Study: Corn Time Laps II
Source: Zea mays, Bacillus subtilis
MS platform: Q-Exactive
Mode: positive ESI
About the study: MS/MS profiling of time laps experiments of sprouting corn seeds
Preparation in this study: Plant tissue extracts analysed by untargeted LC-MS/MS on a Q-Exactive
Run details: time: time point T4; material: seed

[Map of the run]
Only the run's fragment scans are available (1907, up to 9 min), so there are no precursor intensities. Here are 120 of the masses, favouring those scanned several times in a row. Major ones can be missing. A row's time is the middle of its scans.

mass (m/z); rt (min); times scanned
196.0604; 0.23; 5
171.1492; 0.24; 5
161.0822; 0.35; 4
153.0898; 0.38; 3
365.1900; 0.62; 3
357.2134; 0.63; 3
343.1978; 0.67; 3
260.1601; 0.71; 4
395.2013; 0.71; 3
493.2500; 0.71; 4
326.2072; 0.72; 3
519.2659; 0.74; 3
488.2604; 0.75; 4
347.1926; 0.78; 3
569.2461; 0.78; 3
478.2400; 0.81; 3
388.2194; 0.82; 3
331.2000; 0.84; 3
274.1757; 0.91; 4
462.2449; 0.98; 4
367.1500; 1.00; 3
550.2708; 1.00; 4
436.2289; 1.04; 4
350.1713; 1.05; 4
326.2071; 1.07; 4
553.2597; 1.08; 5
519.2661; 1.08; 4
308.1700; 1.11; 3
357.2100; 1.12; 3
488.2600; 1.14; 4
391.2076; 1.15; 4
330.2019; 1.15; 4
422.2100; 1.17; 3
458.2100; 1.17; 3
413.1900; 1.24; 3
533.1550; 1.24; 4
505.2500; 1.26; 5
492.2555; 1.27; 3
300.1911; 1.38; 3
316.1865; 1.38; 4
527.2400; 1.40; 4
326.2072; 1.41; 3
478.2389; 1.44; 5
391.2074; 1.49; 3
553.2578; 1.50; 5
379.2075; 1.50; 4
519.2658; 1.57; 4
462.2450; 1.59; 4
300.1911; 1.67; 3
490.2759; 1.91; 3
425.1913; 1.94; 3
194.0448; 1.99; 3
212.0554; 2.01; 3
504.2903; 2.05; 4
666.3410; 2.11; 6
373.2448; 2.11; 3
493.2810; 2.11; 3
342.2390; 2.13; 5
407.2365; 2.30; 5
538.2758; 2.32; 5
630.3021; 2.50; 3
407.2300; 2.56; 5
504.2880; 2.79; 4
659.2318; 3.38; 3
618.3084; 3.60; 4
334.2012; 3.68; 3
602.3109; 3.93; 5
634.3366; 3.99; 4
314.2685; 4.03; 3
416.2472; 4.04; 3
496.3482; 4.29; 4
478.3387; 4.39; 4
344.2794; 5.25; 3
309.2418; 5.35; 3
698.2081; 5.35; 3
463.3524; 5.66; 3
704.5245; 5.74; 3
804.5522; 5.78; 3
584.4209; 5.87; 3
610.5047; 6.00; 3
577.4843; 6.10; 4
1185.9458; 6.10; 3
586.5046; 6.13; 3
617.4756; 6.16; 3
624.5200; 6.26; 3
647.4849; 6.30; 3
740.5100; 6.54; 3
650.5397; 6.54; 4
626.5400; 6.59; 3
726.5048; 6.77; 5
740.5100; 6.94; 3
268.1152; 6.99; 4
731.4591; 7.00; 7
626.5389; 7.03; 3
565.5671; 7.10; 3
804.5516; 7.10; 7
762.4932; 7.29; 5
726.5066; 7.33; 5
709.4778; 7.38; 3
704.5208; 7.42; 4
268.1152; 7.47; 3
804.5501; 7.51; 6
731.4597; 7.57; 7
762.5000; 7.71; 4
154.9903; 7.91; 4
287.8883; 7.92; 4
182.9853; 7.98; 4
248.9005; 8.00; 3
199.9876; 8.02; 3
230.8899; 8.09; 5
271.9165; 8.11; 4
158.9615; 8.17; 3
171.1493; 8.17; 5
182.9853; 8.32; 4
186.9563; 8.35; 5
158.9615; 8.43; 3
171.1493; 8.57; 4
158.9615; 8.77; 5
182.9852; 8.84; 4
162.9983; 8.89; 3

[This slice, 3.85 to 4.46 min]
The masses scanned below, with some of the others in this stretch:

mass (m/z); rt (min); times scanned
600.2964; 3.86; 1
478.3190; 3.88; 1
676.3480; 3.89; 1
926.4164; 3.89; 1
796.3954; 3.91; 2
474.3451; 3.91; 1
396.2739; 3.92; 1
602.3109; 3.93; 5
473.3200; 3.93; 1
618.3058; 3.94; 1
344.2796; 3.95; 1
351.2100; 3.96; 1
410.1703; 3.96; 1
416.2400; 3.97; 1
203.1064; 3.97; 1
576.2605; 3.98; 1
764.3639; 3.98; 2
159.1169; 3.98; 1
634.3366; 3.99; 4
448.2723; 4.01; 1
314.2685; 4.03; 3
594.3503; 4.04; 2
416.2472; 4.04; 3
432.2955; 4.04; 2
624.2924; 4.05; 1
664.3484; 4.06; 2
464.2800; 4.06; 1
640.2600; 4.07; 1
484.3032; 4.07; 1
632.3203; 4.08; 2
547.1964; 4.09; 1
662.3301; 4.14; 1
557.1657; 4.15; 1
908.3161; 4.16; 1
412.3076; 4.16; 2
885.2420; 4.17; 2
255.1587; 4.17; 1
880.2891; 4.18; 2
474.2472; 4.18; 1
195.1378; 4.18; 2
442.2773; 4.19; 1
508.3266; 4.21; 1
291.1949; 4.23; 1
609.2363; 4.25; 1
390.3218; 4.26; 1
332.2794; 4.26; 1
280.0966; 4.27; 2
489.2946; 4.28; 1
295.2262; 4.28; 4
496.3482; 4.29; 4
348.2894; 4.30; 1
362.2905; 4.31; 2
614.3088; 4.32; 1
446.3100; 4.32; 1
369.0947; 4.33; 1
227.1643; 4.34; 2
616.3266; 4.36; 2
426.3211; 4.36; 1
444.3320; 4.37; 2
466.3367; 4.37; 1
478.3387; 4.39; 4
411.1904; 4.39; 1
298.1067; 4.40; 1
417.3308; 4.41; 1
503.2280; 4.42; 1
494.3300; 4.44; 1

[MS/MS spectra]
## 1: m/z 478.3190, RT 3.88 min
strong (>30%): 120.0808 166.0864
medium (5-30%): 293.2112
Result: Likely formula C27H43NO6 ([M+H]+, ion C27H44NO6+). Estimated probability 0.82.
Assigned peaks: 293.2112: C18H29O3+ (C9H15NO3 lost) | 166.0864: C9H12NO2+ | 120.0808: C8H10N+

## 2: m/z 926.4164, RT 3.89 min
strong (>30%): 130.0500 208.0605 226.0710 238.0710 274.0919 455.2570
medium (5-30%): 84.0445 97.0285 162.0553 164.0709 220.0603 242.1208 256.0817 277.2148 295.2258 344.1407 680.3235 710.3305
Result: Fragments with one fitting formula: 130.0500 C5H8NO3+, 97.0285 C5H5O2+, 84.0445 C4H6NO+. Often a marker: 84.0445 (glutamate or glutamine fragment); isomers are possible. No confident formula. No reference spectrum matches.

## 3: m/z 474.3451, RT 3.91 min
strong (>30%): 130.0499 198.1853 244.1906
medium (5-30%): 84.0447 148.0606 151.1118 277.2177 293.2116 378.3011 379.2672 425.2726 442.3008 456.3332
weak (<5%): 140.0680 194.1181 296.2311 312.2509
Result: Fragments with one fitting formula: 151.1118 C10H15O+, 130.0499 C5H8NO3+, 84.0447 C4H6NO+. Often a marker: 84.0447 (glutamate or glutamine fragment); isomers are possible. No confident formula. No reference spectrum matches.

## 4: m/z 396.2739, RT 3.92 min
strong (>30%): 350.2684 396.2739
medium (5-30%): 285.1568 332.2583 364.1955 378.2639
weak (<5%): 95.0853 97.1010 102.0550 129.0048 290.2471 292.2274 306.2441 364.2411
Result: The ion is C22H38NO5+. Estimated probability 0.98.
Assigned peaks: 396.2739: C22H38NO5+ precursor | 378.2639: C22H36NO4+ (H2O lost) | 350.2684: C21H36NO3+ (CH2O2 lost) | 332.2583: C21H34NO2+ (CH2O2 + H2O lost) | 306.2441: C19H32NO2+ (C3H6O3 lost) | 292.2274: C18H30NO2+ (C4H8O3 lost) | 290.2471: C19H32NO+ (C3H6O4 lost) | 285.1568: C14H23NO5+• | 102.0550: C4H8NO2+ | 97.1010: C7H13+ | 95.0853: C7H11+

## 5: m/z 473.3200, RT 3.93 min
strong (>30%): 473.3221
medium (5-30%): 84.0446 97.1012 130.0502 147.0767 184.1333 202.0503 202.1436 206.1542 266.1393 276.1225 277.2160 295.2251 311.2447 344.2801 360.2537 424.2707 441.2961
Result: Tentative composition C24H45N2O7+. This ion alone may not settle the call. Estimated probability 0.56.
Assigned peaks: 473.3221: C24H45N2O7+ precursor | 441.2961: C23H41N2O6+ (CH4O lost) | 424.2707: C23H38NO6+ | 360.2537: C22H34NO3+ | 344.2801: C19H38NO4+ (C5H7NO3 lost) | 277.2160: C18H29O2+ (C6H16N2O5 lost) | 206.1542: C13H20NO+ | 202.1436: C10H20NO3+ | 202.0503: C11H8NO3+ | 184.1333: C10H18NO2+ | 147.0767: C5H11N2O3+ | 130.0502: C5H8NO3+ | 97.1012: C7H13+ | 84.0446: C4H6NO+

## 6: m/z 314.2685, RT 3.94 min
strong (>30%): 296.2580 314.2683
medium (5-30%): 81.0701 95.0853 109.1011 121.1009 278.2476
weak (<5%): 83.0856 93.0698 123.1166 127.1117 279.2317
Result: The ion is C18H36NO3+. Estimated probability 0.99.
Assigned peaks: 314.2683: C18H36NO3+ precursor | 296.2580: C18H34NO2+ (H2O lost) | 279.2317: C18H31O2+ (H2O + NH3 lost) | 278.2476: C18H32NO+ (2 H2O lost) | 127.1117: C8H15O+ (C10H21NO2 lost) | 123.1166: C9H15+ (C9H21NO3 lost) | 121.1009: C9H13+ | 109.1011: C8H13+ | 95.0853: C7H11+ | 93.0698: C7H9+ | 83.0856: C6H11+ | 81.0701: C6H9+

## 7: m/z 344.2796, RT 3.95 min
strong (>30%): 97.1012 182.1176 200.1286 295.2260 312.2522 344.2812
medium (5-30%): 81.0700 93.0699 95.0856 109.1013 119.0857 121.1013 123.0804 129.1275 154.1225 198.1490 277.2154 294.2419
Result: The ion is C19H38NO4+. Estimated probability 0.97. Likely class: Fatty Acyls.
Assigned peaks: 344.2812: C19H38NO4+ precursor | 312.2522: C18H34NO3+ (CH4O lost) | 295.2260: C18H31O3+ | 294.2419: C18H32NO2+ | 277.2154: C18H29O2+ | 200.1286: C10H18NO3+ (C9H20O lost) | 198.1490: C11H20NO2+ (C8H18O2 lost) | 182.1176: C10H16NO2+ | 154.1225: C9H16NO+ (C10H22O3 lost) | 129.1275: C8H17O+ | 123.0804: C8H11O+ | 121.1013: C9H13+ | 119.0857: C9H11+ | 109.1013: C8H13+ | 97.1012: C7H13+ | 95.0856: C7H11+ | 93.0699: C7H9+ | 81.0700: C6H9+

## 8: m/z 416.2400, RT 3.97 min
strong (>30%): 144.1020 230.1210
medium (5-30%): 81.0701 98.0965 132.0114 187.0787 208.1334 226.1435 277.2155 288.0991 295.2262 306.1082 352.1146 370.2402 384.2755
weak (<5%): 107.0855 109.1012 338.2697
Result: Fragments with one fitting formula: 144.1020 C7H14NO2+, 98.0965 C6H12N+, 81.0701 C6H9+. No confident formula. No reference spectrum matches.

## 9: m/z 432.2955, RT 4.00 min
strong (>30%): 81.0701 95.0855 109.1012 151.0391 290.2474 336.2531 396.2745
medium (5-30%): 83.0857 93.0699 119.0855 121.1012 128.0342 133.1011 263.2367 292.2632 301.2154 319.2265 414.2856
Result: Tentatively 4-acetyloxy-2-amino-3,5,14-trihydroxyicos-6-enoic acid, CCCCCCC(O)CCCCCCC=CC(O)C(OC(C)=O)C(O)C(N)C(=O)O or a related isomer (C22H41NO7, [M+H]+). Estimated probability 0.66.
Assigned peaks: 414.2856: C22H40NO6+ (H2O lost) | 396.2745: C22H38NO5+ (2 H2O lost) | 336.2531: C20H34NO3+ | 319.2265: C20H31O3+ | 301.2154: C20H29O2+ | 292.2632: C19H34NO+ (C3H8O6 lost) | 290.2474: C19H32NO+ | 263.2367: C18H31O+ (C4H11NO6 lost) | 151.0391: C8H7O3+ | 133.1011: C10H13+ | 128.0342: C5H6NO3+ | 121.1012: C9H13+ | 119.0855: C9H11+ | 109.1012: C8H13+ | 95.0855: C7H11+ | 93.0699: C7H9+ | 83.0857: C6H11+ | 81.0701: C6H9+

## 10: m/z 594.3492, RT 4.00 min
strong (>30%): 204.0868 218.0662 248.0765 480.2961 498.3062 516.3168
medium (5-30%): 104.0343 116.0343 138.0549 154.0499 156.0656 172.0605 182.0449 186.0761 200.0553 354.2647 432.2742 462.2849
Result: Fragments with one fitting formula: 154.0499 C7H8NO3+, 116.0343 C4H6NO3+, 104.0343 C3H6NO3+. No confident formula. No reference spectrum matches.

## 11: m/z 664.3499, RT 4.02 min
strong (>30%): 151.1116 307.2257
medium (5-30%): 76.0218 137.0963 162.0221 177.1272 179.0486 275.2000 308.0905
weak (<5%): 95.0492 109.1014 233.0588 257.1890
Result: Fragments with one fitting formula: 137.0963 C9H13O+. Candidate ion formulas, none certain: C39H54NO4S2+ 0.19. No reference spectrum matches.

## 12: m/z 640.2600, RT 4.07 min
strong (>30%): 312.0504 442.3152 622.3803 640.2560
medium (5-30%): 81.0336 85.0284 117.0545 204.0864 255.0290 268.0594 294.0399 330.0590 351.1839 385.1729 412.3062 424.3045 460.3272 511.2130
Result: Fragments with one fitting formula: 117.0545 C5H9O3+, 85.0284 C4H5O2+, 81.0336 C5H5O+. No confident formula. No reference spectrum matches.

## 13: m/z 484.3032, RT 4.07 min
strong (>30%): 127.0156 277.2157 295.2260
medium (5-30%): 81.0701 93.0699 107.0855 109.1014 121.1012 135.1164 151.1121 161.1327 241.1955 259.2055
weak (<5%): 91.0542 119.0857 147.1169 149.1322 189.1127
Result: Fragments with one fitting formula: 161.1327 C12H17+, 151.1121 C10H15O+, 135.1164 C10H15+, 121.1012 C9H13+, 109.1014 C8H13+, 107.0855 C8H11+, 93.0699 C7H9+, 81.0701 C6H9+. Candidate ion formulas, none certain: C22H47NO8P+ 0.20. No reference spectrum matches.

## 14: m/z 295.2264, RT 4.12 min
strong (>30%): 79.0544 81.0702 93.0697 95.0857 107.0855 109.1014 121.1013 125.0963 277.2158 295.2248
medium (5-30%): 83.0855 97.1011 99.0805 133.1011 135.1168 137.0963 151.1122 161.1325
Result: C18H30O3, [M+H]+: FA 18:3;O or an isomer (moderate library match). (fatty acid).
Assigned peaks: 295.2248: C18H31O3+ precursor | 277.2158: C18H29O2+ (H2O lost) | 161.1325: C12H17+ (C6H14O3 lost) | 151.1122: C10H15O+ (C8H16O2 lost) | 137.0963: C9H13O+ (C9H18O2 lost) | 135.1168: C10H15+ (C8H16O3 lost) | 133.1011: C10H13+ (C8H18O3 lost) | 121.1013: C9H13+ (C9H18O3 lost) | 109.1014: C8H13+ (C10H18O3 lost) | 107.0855: C8H11+ (C10H20O3 lost) | 99.0805: C6H11O+ (C12H20O2 lost) | 97.1011: C7H13+ (C11H18O3 lost) | 95.0857: C7H11+ | 93.0697: C7H9+ | 83.0855: C6H11+ | 81.0702: C6H9+ | 79.0544: C6H7+

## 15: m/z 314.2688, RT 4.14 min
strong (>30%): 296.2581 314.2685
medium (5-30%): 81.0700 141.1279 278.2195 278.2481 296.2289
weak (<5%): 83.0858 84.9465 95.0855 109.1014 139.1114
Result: The ion is C18H36NO3+. Estimated probability 0.99.
Assigned peaks: 314.2685: C18H36NO3+ precursor | 296.2581: C18H34NO2+ (H2O lost) | 278.2481: C18H32NO+ (2 H2O lost) | 141.1279: C9H17O+ (C9H19NO2 lost) | 139.1114: C9H15O+ (C9H21NO2 lost) | 109.1014: C8H13+ | 95.0855: C7H11+ | 83.0858: C6H11+ | 81.0700: C6H9+

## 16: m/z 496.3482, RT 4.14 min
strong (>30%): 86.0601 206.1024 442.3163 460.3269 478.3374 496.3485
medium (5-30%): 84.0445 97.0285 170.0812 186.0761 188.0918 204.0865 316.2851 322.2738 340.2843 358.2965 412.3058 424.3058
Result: Likely formula C24H49NO9 ([M+H]+, ion C24H50NO9+). Estimated probability 0.81.
Assigned peaks: 496.3485: C24H50NO9+ precursor | 478.3374: C24H48NO8+ (H2O lost) | 460.3269: C24H46NO7+ (2 H2O lost) | 442.3163: C24H44NO6+ (3 H2O lost) | 424.3058: C24H42NO5+ | 412.3058: C23H42NO5+ | 358.2965: C20H40NO4+ (C4H10O5 lost) | 316.2851: C18H38NO3+ (C6H12O6 lost) | 206.1024: C8H16NO5+ | 204.0865: C8H14NO5+ | 188.0918: C8H14NO4+ | 186.0761: C8H12NO4+ | 170.0812: C8H12NO3+ | 97.0285: C5H5O2+ | 86.0601: C4H8NO+ | 84.0445: C4H6NO+

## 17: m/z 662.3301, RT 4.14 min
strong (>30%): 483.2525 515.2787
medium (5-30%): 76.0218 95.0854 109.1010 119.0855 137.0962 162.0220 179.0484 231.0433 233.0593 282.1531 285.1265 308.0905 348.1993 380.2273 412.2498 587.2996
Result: Tentative composition C30H52N3O11S+. Estimated probability 0.77.
Assigned peaks: 587.2996: C28H47N2O9S+ (C2H5NO2 lost) | 515.2787: C25H43N2O7S+ (C5H9NO4 lost) | 348.1993: C20H30NO2S+ | 282.1531: C15H24NO2S+ | 162.0220: C5H8NO3S+ | 137.0962: C9H13O+ | 119.0855: C9H11+ | 109.1010: C8H13+ | 95.0854: C7H11+ | 76.0218: C2H6NS+

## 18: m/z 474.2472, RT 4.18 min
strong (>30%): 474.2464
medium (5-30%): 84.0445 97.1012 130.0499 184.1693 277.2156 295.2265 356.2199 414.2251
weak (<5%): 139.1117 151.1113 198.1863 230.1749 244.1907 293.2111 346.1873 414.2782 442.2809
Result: Neutral losses: C2H4O2 to 414.2251. Fragments with one fitting formula: 130.0499 C5H8NO3+, 97.1012 C7H13+, 84.0445 C4H6NO+. Often a marker: 84.0445 (glutamate or glutamine fragment); isomers are possible. Candidate ion formulas, none certain: C19H41NO10P+ 0.44. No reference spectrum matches.

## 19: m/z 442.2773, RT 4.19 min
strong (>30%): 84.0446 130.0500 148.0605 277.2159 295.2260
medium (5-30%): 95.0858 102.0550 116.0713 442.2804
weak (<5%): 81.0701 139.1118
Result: Likely formula C23H39NO7 ([M+H]+, ion C23H40NO7+). Estimated probability 0.89. Likely class: Carboxylic acids and derivatives.
Assigned peaks: 442.2804: C23H40NO7+ precursor | 295.2260: C18H31O3+ (C5H9NO4 lost) | 277.2159: C18H29O2+ (C5H11NO5 lost) | 148.0605: C5H10NO4+ | 139.1118: C9H15O+ | 130.0500: C5H8NO3+ | 116.0713: C5H10NO2+ | 102.0550: C4H8NO2+ | 95.0858: C7H11+ | 84.0446: C4H6NO+ | 81.0701: C6H9+

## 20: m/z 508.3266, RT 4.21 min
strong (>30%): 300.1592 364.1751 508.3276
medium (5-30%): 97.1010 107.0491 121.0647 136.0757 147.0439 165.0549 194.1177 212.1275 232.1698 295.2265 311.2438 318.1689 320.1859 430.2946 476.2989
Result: Likely formula C28H45NO7 ([M+H]+, ion C28H46NO7+). Estimated probability 0.74.
Assigned peaks: 508.3276: C28H46NO7+ precursor | 476.2989: C27H42NO6+ (CH4O lost) | 430.2946: C26H40NO4+ (C2H6O3 lost) | 364.1751: C19H26NO6+ (C9H20O lost) | 320.1859: C18H26NO4+ (C10H20O3 lost) | 318.1689: C18H24NO4+ (C10H22O3 lost) | 295.2265: C18H31O3+ | 232.1698: C15H22NO+ | 212.1275: C11H18NO3+ | 194.1177: C11H16NO2+ | 165.0549: C9H9O3+ | 147.0439: C9H7O2+ | 136.0757: C8H10NO+ | 121.0647: C8H9O+ | 107.0491: C7H7O+ | 97.1010: C7H13+

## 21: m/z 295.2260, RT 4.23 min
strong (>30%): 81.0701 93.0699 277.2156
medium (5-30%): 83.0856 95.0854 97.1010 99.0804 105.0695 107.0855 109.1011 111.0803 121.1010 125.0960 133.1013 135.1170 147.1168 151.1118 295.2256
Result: The ion is C18H31O3+. Estimated probability 0.99.
Assigned peaks: 295.2256: C18H31O3+ precursor | 277.2156: C18H29O2+ (H2O lost) | 151.1118: C10H15O+ (C8H16O2 lost) | 147.1168: C11H15+ (C7H16O3 lost) | 135.1170: C10H15+ (C8H16O3 lost) | 133.1013: C10H13+ (C8H18O3 lost) | 125.0960: C8H13O+ (C10H18O2 lost) | 121.1010: C9H13+ (C9H18O3 lost) | 111.0803: C7H11O+ (C11H20O2 lost) | 109.1011: C8H13+ (C10H18O3 lost) | 107.0855: C8H11+ (C10H20O3 lost) | 105.0695: C8H9+ (C10H22O3 lost) | 99.0804: C6H11O+ (C12H20O2 lost) | 97.1010: C7H13+ (C11H18O3 lost) | 95.0854: C7H11+ | 93.0699: C7H9+ | 83.0856: C6H11+ | 81.0701: C6H9+

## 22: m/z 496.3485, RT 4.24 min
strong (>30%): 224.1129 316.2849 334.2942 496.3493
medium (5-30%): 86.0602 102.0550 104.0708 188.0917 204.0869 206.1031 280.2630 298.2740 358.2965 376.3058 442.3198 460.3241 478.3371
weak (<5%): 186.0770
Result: Likely formula C24H49NO9 ([M+H]+, ion C24H50NO9+). Estimated probability 0.95.
Assigned peaks: 496.3493: C24H50NO9+ precursor | 478.3371: C24H48NO8+ (H2O lost) | 376.3058: C20H42NO5+ (C4H8O4 lost) | 358.2965: C20H40NO4+ (C4H10O5 lost) | 334.2942: C18H40NO4+ (C6H10O5 lost) | 316.2849: C18H38NO3+ (C6H12O6 lost) | 298.2740: C18H36NO2+ (C6H14O7 lost) | 224.1129: C8H18NO6+ | 206.1031: C8H16NO5+ | 204.0869: C8H14NO5+ | 188.0917: C8H14NO4+ | 186.0770: C8H12NO4+ | 104.0708: C4H10NO2+ | 102.0550: C4H8NO2+ | 86.0602: C4H8NO+

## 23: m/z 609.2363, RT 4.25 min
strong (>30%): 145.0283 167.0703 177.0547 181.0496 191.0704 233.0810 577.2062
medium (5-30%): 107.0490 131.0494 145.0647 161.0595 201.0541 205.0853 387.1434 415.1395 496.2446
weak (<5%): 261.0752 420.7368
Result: Tentative composition C33H37O11+. Estimated probability 0.51.
Assigned peaks: 577.2062: C32H33O10+ (CH4O lost) | 415.1395: C22H23O8+ (C11H14O3 lost) | 387.1434: C21H23O7+ | 261.0752: C14H13O5+ | 233.0810: C13H13O4+ | 205.0853: C12H13O3+ | 201.0541: C12H9O3+ | 191.0704: C11H11O3+ | 181.0496: C9H9O4+ | 177.0547: C10H9O3+ | 167.0703: C9H11O3+ | 161.0595: C10H9O2+ | 145.0647: C10H9O+ | 145.0283: C9H5O2+ | 131.0494: C9H7O+ | 107.0490: C7H7O+

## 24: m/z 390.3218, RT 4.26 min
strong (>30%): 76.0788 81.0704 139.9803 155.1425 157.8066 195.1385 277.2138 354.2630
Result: Tentative composition C21H44NO5+.

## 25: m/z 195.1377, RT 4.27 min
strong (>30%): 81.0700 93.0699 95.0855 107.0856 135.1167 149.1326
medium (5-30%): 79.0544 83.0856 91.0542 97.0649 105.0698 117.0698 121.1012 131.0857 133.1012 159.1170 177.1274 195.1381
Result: The ion is C12H19O2+. Estimated probability 1.00.
Assigned peaks: 195.1381: C12H19O2+ precursor | 177.1274: C12H17O+ (H2O lost) | 159.1170: C12H15+ (2 H2O lost) | 149.1326: C11H17+ (CH2O2 lost) | 135.1167: C10H15+ (C2H4O2 lost) | 133.1012: C10H13+ (C2H6O2 lost) | 131.0857: C10H11+ | 121.1012: C9H13+ (C3H6O2 lost) | 117.0698: C9H9+ | 107.0856: C8H11+ (C4H8O2 lost) | 105.0698: C8H9+ (C4H10O2 lost) | 97.0649: C6H9O+ (C6H10O lost) | 95.0855: C7H11+ (C5H8O2 lost) | 93.0699: C7H9+ (C5H10O2 lost) | 91.0542: C7H7+ (C5H12O2 lost) | 83.0856: C6H11+ (C6H8O2 lost) | 81.0700: C6H9+ (C6H10O2 lost) | 79.0544: C6H7+ (C6H12O2 lost)

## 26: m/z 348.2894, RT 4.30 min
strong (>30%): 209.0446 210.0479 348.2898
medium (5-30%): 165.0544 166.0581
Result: Tentative composition C22H38NO2+. Much of the strong signal is not assigned to this ion.

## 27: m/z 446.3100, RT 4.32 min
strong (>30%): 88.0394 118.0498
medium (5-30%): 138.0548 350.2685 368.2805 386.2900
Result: Likely formula C23H43NO7 ([M+H]+, ion C23H44NO7+). Estimated probability 0.71.
Assigned peaks: 386.2900: C21H40NO5+ (C2H4O2 lost) | 368.2805: C21H38NO4+ (C2H6O3 lost) | 350.2685: C21H36NO3+ | 138.0548: C7H8NO2+ | 118.0498: C4H8NO3+ | 88.0394: C3H6NO2+

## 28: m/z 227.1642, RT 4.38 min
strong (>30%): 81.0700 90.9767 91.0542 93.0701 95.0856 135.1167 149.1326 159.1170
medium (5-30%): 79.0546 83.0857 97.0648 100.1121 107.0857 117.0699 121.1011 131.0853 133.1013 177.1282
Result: Likely formula C13H22O3 ([M+H]+, ion C13H23O3+). Estimated probability 0.90.
Assigned peaks: 177.1282: C12H17O+ | 159.1170: C12H15+ | 149.1326: C11H17+ (C2H6O3 lost) | 135.1167: C10H15+ (C3H8O3 lost) | 133.1013: C10H13+ | 131.0853: C10H11+ | 121.1011: C9H13+ (C4H10O3 lost) | 117.0699: C9H9+ | 107.0857: C8H11+ (C5H12O3 lost) | 97.0648: C6H9O+ (C7H14O2 lost) | 95.0856: C7H11+ (C6H12O3 lost) | 93.0701: C7H9+ (C6H14O3 lost) | 91.0542: C7H7+ | 83.0857: C6H11+ (C7H12O3 lost) | 81.0700: C6H9+ (C7H14O3 lost) | 79.0546: C6H7+ (C7H16O3 lost)

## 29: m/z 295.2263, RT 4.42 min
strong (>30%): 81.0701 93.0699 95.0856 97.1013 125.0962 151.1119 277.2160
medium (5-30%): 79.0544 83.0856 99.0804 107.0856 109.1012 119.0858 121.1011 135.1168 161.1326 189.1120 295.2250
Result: The ion is C18H31O3+. Estimated probability 1.00.
Assigned peaks: 295.2250: C18H31O3+ precursor | 277.2160: C18H29O2+ (H2O lost) | 161.1326: C12H17+ (C6H14O3 lost) | 151.1119: C10H15O+ (C8H16O2 lost) | 135.1168: C10H15+ (C8H16O3 lost) | 125.0962: C8H13O+ (C10H18O2 lost) | 121.1011: C9H13+ (C9H18O3 lost) | 119.0858: C9H11+ (C9H20O3 lost) | 109.1012: C8H13+ (C10H18O3 lost) | 107.0856: C8H11+ (C10H20O3 lost) | 99.0804: C6H11O+ (C12H20O2 lost) | 97.1013: C7H13+ (C11H18O3 lost) | 95.0856: C7H11+ | 93.0699: C7H9+ | 83.0856: C6H11+ | 81.0701: C6H9+ | 79.0544: C6H7+

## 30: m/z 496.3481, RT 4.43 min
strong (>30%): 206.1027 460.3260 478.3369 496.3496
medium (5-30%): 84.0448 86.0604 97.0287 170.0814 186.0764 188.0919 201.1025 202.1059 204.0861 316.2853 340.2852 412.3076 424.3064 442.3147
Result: Likely formula C24H49NO9 ([M+H]+, ion C24H50NO9+). Estimated probability 0.80.
Assigned peaks: 496.3496: C24H50NO9+ precursor | 478.3369: C24H48NO8+ (H2O lost) | 460.3260: C24H46NO7+ (2 H2O lost) | 442.3147: C24H44NO6+ (3 H2O lost) | 424.3064: C24H42NO5+ | 412.3076: C23H42NO5+ | 316.2853: C18H38NO3+ (C6H12O6 lost) | 206.1027: C8H16NO5+ | 204.0861: C8H14NO5+ | 188.0919: C8H14NO4+ | 186.0764: C8H12NO4+ | 170.0814: C8H12NO3+ | 97.0287: C5H5O2+ | 86.0604: C4H8NO+ | 84.0448: C4H6NO+

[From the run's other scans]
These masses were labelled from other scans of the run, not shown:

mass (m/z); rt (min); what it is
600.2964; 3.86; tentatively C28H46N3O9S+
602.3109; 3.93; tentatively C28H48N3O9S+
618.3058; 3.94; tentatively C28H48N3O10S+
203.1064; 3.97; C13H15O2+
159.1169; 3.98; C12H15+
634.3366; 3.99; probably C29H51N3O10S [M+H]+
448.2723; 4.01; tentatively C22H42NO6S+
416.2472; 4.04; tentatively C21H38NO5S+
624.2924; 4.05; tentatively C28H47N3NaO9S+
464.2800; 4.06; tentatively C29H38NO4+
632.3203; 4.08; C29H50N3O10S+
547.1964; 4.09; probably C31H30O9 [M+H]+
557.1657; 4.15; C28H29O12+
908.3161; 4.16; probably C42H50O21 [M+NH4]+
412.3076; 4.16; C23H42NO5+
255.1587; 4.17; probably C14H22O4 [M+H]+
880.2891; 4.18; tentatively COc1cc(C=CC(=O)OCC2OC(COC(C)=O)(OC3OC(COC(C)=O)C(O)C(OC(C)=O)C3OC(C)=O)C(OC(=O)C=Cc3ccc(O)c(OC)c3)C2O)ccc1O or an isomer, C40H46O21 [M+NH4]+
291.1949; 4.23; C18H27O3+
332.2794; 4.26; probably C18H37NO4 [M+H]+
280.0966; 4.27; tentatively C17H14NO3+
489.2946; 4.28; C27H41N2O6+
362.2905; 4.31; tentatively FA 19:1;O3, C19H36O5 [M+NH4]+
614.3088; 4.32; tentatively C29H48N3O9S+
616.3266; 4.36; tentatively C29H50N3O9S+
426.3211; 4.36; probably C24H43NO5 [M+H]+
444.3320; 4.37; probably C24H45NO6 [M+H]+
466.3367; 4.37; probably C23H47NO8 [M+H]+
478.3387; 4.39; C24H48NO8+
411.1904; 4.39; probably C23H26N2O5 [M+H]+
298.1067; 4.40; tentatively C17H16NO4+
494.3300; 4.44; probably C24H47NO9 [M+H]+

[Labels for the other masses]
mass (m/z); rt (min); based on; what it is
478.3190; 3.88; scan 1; probably C27H43NO6 [M+H]+
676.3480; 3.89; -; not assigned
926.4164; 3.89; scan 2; not assigned
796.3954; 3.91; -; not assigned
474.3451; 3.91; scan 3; not assigned
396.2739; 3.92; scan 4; C22H38NO5+
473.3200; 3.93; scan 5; tentatively C24H45N2O7+
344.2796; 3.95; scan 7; C19H38NO4+
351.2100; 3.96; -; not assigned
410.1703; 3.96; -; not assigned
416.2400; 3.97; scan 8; not assigned
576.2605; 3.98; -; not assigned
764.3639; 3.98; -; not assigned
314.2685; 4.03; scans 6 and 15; C18H36NO3+
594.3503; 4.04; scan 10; not assigned
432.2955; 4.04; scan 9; tentatively 4-acetyloxy-2-amino-3,5,14-trihydroxyicos-6-enoic acid or an isomer, C22H41NO7 [M+H]+
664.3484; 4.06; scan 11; not assigned
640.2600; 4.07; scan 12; not assigned
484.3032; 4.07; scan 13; not assigned
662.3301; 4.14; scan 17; tentatively C30H52N3O11S+
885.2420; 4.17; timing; probably [M+Na]+ of the molecule that gives 880.2891 (C40H46O21)
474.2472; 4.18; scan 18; not assigned
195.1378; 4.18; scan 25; C12H19O2+
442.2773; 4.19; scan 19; probably C23H39NO7 [M+H]+
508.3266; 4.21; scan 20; probably C28H45NO7 [M+H]+
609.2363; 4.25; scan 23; tentatively C33H37O11+
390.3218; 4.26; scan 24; tentatively C21H44NO5+
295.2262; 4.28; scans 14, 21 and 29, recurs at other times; tentatively FA 18:3;O or an isomer, C18H30O3 [M+H]+ (perhaps background, or a peak's tail)
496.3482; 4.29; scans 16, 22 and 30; probably C24H49NO9 [M+H]+
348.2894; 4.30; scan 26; tentatively C22H38NO2+ (the spectrum may be mixed)
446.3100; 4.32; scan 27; probably C23H43NO7 [M+H]+
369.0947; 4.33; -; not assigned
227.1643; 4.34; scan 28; probably C13H22O3 [M+H]+
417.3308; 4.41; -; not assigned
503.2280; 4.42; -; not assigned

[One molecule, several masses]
- At 4.18 min, 2 masses probably come from one molecule, tentatively COc1cc(C=CC(=O)OCC2OC(COC(C)=O)(OC3OC(COC(C)=O)C(O)C(OC(C)=O)C3OC(C)=O)C(OC(=O)C=Cc3ccc(O)c(OC)c3)C2O)ccc1O or an isomer (C40H46O21): 880.2891 [M+NH4]+ and 885.2420 [M+Na]+.